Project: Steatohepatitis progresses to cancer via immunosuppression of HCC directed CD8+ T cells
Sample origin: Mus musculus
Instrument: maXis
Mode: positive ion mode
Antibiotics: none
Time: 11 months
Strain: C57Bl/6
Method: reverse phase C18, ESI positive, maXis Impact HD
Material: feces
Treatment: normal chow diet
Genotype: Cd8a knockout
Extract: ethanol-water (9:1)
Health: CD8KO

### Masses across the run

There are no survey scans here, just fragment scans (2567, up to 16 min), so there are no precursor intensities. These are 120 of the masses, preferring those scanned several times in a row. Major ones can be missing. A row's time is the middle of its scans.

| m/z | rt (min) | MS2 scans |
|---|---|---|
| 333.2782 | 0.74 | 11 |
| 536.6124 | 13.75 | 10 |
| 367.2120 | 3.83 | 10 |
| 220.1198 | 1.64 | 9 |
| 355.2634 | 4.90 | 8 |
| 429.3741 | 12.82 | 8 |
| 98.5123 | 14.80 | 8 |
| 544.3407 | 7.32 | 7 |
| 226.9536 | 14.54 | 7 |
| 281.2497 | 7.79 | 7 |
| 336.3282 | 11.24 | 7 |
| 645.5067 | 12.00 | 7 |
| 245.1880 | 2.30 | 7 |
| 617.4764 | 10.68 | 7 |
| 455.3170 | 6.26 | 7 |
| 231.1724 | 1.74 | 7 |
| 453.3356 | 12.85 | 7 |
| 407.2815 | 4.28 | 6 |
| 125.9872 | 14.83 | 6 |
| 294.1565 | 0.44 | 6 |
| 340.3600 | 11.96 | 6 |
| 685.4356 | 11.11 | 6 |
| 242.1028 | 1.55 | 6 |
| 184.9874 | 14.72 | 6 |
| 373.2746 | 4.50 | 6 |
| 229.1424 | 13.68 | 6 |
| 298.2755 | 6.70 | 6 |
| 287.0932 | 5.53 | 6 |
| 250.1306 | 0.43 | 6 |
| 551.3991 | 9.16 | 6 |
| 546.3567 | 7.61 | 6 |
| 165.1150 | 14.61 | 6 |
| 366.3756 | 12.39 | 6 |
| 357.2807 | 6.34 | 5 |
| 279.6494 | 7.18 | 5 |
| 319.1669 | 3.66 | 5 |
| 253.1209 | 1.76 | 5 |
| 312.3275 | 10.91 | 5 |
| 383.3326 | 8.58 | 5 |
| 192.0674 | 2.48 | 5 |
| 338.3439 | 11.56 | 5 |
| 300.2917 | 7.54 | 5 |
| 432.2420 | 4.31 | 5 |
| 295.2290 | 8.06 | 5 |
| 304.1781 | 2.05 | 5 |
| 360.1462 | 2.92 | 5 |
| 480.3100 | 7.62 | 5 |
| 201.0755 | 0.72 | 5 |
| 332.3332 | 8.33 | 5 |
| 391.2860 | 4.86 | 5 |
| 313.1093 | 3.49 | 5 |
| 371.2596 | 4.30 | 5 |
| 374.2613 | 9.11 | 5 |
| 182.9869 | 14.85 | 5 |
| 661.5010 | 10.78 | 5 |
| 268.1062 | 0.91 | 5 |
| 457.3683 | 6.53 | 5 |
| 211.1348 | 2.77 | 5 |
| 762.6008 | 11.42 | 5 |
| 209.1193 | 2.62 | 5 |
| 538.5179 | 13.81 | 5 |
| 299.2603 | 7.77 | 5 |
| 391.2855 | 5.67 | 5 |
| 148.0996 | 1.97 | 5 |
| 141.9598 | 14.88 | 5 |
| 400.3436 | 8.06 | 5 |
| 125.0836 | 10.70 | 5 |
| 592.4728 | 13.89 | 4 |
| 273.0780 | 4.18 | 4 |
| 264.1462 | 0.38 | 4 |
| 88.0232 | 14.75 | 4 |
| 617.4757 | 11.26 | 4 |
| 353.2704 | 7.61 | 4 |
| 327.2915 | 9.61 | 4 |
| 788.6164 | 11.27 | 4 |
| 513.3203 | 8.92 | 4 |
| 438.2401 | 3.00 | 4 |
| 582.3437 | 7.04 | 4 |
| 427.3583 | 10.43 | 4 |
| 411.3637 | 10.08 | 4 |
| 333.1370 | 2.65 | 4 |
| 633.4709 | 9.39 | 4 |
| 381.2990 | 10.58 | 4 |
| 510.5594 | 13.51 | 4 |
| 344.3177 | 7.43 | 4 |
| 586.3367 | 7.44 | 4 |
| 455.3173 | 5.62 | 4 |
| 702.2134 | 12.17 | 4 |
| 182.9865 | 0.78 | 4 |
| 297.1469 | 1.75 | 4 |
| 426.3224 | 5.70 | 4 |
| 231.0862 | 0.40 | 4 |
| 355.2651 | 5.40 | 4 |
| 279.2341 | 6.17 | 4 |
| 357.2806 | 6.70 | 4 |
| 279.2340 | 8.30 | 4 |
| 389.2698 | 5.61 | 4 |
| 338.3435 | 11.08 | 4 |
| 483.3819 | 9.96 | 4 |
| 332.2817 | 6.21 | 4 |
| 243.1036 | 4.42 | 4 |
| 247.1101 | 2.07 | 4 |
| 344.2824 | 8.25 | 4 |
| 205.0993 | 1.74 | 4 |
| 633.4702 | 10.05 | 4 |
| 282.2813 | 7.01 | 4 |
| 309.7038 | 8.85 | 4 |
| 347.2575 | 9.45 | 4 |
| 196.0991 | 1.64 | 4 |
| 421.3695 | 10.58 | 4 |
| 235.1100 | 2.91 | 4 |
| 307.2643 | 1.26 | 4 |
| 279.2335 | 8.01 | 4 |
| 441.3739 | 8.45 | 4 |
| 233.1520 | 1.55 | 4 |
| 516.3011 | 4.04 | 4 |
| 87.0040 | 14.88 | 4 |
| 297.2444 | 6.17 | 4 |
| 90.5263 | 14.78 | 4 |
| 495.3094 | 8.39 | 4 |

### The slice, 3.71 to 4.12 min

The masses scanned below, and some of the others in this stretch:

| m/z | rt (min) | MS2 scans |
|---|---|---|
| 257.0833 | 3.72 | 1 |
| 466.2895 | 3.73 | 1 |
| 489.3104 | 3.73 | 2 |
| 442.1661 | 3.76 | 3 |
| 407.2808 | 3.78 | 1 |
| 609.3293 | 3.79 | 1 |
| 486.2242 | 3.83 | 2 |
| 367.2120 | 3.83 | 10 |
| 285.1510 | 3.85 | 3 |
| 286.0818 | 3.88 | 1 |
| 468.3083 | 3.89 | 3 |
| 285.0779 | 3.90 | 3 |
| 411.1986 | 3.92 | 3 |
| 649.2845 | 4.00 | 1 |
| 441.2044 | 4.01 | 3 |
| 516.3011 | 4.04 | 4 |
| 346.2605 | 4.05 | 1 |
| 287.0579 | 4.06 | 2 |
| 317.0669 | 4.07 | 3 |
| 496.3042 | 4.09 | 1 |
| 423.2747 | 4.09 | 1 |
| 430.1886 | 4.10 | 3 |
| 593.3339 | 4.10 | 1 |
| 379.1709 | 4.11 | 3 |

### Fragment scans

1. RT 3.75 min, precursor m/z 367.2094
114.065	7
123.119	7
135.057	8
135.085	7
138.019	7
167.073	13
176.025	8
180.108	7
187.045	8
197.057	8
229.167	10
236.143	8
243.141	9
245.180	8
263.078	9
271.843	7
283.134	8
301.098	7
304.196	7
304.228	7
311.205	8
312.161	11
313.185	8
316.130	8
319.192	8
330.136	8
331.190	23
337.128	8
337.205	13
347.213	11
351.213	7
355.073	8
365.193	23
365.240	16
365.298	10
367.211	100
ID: Ion formula probably C20H31O6+. A better scan would help confirm this.

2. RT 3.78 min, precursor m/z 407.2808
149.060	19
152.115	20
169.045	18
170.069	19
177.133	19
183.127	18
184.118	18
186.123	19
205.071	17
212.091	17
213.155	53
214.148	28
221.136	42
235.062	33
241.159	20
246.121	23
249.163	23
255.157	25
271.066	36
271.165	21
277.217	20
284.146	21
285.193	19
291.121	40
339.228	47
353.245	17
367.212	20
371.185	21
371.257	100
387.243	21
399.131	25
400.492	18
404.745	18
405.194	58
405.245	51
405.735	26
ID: Assigned ions: 371.257 C24H35O3+, 277.217 C18H29O2+. Ion formula probably C24H39O5+. Much of the strong signal is not assigned to this ion.

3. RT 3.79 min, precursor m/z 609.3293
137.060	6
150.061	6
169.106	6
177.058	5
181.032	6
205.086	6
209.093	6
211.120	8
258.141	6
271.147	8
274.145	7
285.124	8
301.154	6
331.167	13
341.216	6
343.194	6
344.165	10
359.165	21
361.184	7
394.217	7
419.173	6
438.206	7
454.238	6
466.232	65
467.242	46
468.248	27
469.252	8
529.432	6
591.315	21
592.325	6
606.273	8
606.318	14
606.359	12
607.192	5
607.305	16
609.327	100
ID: Likely formula C33H44N4O7 ([M+H]+, ion C33H45N4O7+). (p = 0.91) Class: Tetrapyrroles and derivatives. A better scan would help confirm this.

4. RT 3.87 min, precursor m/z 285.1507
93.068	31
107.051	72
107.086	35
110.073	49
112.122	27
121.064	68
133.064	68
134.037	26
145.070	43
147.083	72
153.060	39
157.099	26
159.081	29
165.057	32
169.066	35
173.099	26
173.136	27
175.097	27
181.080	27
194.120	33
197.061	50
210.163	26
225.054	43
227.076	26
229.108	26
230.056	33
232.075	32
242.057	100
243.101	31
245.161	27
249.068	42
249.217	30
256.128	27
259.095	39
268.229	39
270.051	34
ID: Ion formula C18H21O3+; adduct and structure open. A better scan would help confirm this.

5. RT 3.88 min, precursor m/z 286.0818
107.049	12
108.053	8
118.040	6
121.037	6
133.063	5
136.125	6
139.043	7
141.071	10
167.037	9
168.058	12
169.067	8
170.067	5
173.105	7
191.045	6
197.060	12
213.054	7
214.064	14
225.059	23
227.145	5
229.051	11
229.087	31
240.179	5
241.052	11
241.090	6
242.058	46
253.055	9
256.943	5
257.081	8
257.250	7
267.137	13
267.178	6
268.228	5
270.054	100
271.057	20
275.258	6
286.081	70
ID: Ion formula probably C16H13O5+. What was isolated is the M+1 isotope of that ion. (p = 0.51)

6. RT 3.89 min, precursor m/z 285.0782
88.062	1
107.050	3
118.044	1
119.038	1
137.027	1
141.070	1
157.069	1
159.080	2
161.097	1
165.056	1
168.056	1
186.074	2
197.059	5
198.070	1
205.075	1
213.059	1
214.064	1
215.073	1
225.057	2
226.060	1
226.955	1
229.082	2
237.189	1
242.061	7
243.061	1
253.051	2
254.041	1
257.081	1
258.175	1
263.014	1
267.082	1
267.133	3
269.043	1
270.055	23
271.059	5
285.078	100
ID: Assigned ions: 197.059 C13H9O2+, 107.050 C7H7O+. Likely formula C16H12O5 ([M+H]+, ion C16H13O5+). (p = 1.00).
Ranked candidates for C16H12O5 [M+H]+: Glycitein, COc1cc2c(=O)c(-c3ccc(O)cc3)coc2cc1O: 46%; something else: 54%

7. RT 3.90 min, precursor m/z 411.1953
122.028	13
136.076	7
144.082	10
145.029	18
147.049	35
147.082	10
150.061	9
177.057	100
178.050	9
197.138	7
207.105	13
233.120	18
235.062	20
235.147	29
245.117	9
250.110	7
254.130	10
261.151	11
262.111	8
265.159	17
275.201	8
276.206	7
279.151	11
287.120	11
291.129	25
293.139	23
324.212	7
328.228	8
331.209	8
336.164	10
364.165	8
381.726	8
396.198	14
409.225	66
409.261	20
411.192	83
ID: Assigned product ions: 293.139 C16H21O5+, 235.062 C12H11O5+, 177.057 C10H9O3+. Ion formula probably C23H27N2O5+. (p = 0.58).
Ranked candidates for C23H26N2O5 [M+H]+: COc1cc(C=CC(=O)NCCCCNC(=O)C=Cc2ccc(O)cc2)ccc1O: 43%; something else: 57%

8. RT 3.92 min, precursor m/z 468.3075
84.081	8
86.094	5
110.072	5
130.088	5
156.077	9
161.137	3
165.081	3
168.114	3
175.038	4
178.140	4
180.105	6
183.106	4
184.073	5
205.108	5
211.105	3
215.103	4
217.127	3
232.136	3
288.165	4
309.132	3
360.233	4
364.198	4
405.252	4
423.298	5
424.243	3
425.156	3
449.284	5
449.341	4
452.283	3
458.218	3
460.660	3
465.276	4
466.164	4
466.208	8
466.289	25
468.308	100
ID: Ion formula probably C24H42N3O6+. A better scan would help confirm this.

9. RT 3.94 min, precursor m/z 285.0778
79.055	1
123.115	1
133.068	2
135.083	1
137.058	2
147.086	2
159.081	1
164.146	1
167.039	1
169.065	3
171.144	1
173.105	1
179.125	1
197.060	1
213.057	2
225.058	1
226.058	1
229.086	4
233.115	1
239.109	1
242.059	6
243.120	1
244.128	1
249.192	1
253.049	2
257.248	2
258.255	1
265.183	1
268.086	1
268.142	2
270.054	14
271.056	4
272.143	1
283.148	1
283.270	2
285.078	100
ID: Ion formula C16H13O5+; adduct and structure open. (p = 0.99).
Ranked candidates for C16H12O5 [M+H]+: biochanin A, COc1ccc(-c2coc3cc(O)cc(O)c3c2=O)cc1: 6%; Glycitein, COc1cc2c(=O)c(-c3ccc(O)cc3)coc2cc1O: 6%; Physcion, COc1cc(O)c2c(c1)C(=O)c1cc(C)cc(O)c1C2=O: 4%; something else: 84%

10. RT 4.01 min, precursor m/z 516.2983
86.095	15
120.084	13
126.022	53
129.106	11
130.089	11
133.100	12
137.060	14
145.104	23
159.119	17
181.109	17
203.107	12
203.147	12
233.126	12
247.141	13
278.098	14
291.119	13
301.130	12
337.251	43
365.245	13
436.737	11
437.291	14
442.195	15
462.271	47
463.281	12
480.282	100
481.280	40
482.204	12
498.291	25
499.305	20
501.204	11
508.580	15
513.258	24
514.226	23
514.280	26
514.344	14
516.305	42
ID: Assigned product ions: 480.282 C26H42NO5S+, 462.271 C26H40NO4S+, 126.022 C2H8NO3S+. Ion formula probably C26H46NO7S+. (p = 0.82)

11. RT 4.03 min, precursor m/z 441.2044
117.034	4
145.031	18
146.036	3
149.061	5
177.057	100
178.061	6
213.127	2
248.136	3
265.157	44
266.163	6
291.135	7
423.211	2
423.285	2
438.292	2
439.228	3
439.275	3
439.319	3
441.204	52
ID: Neutral losses: C10H8O3 (a feruloyl unit) to 265.157. Diagnostic: 177.057 feruloyl acylium. Tentative: Diferuloyl putrescine (C24H28N2O6, [M+H]+), COc1cc(C=CC(=O)NCCCCNC(=O)C=Cc2ccc(O)c(OC)c2)ccc1O, or a close isomer.

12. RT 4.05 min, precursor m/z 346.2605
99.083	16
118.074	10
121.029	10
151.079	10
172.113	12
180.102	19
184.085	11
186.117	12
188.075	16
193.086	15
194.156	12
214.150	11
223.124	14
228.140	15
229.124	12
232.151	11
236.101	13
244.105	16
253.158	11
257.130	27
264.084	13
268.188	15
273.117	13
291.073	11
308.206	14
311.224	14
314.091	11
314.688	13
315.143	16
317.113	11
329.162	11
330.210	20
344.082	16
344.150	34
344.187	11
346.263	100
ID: Ion formula probably C18H36NO5+. A better scan would help confirm this. Much of the strong signal is not assigned to this ion.

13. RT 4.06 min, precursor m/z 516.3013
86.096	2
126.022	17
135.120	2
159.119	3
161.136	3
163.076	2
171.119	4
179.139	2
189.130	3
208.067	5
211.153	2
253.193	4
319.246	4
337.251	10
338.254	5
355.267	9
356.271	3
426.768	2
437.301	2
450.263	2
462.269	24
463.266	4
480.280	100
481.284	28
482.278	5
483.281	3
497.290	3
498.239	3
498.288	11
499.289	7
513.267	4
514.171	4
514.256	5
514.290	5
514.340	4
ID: Losses: H2O (water) to 498.288, H4O2 (two waters) to 480.280. Formula C26H45NO7S, ion [M+H]+. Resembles taurohyocholic acid (CC(CCC(=O)NCCS(=O)(=O)O)C1CCC2C3C(O)C(O)C4CC(O)CCC4(C)C3CCC12C) but not peak for peak; possibly an isomer.

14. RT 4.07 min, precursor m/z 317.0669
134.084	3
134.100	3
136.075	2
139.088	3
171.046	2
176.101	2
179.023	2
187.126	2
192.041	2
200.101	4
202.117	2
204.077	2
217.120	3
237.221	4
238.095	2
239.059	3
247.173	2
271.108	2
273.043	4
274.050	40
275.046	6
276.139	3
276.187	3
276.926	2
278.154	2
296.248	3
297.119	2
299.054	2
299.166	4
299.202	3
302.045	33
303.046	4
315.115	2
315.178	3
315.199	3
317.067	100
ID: Assigned product ions: 299.054 C16H11O6+, 273.043 C14H9O6+, 171.046 C11H7O2+. Ion formula C16H13O7+; adduct and structure open. (p = 0.99)

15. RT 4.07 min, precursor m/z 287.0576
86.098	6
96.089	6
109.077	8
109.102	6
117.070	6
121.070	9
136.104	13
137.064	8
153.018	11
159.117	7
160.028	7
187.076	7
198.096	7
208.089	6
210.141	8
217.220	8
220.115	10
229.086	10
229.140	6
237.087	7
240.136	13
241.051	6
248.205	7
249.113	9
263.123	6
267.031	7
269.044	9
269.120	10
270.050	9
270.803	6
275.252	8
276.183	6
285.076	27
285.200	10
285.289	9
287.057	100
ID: Losses from the precursor: CH2O2 to 241.051. Fragments with one fitting formula: 109.102 C8H13+, 86.098 C5H12N+. Commonly read as 86.098 (leucine or isoleucine immonium), though other structures fit.

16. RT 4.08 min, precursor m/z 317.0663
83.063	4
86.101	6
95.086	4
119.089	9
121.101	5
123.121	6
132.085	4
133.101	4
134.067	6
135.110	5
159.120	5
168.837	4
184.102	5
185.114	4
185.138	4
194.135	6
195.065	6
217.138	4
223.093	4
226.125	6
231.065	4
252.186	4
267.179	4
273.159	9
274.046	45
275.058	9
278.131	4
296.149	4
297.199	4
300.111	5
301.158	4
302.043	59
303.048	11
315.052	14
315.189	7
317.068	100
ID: Fragment formulas: 275.058 C14H11O6+, 231.065 C13H11O4+. Ion formula C16H13O7+; adduct and structure open.

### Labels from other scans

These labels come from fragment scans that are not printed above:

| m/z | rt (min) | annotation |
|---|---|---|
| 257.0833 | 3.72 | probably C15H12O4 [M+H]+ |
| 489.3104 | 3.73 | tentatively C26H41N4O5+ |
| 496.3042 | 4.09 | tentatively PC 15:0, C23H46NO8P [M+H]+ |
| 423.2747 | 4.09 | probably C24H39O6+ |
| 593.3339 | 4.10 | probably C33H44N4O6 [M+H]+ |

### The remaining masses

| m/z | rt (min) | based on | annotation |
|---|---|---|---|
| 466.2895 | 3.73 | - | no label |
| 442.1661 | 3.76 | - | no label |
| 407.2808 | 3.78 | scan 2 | tentatively C24H39O5+ (the spectrum may be mixed) |
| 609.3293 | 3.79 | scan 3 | probably C33H44N4O7 [M+H]+ |
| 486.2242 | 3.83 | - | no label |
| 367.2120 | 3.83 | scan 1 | tentatively C20H31O6+ |
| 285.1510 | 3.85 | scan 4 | probably C18H21O3+ |
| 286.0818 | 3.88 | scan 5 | perhaps an isotope peak of C16H13O5+ |
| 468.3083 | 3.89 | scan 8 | tentatively C24H42N3O6+ |
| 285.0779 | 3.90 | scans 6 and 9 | probably C16H12O5 [M+H]+ |
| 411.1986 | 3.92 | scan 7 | tentatively C23H27N2O5+ |
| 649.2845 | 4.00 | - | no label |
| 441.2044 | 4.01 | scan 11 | tentatively Diferuloyl putrescine or an isomer, C24H28N2O6 [M+H]+ |
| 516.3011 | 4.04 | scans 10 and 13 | tentatively taurohyocholic acid or an isomer, C26H45NO7S [M+H]+ |
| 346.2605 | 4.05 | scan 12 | tentatively C18H36NO5+ (the spectrum may be mixed) |
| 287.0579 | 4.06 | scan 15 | no label |
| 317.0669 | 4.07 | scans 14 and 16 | C16H13O7+ |
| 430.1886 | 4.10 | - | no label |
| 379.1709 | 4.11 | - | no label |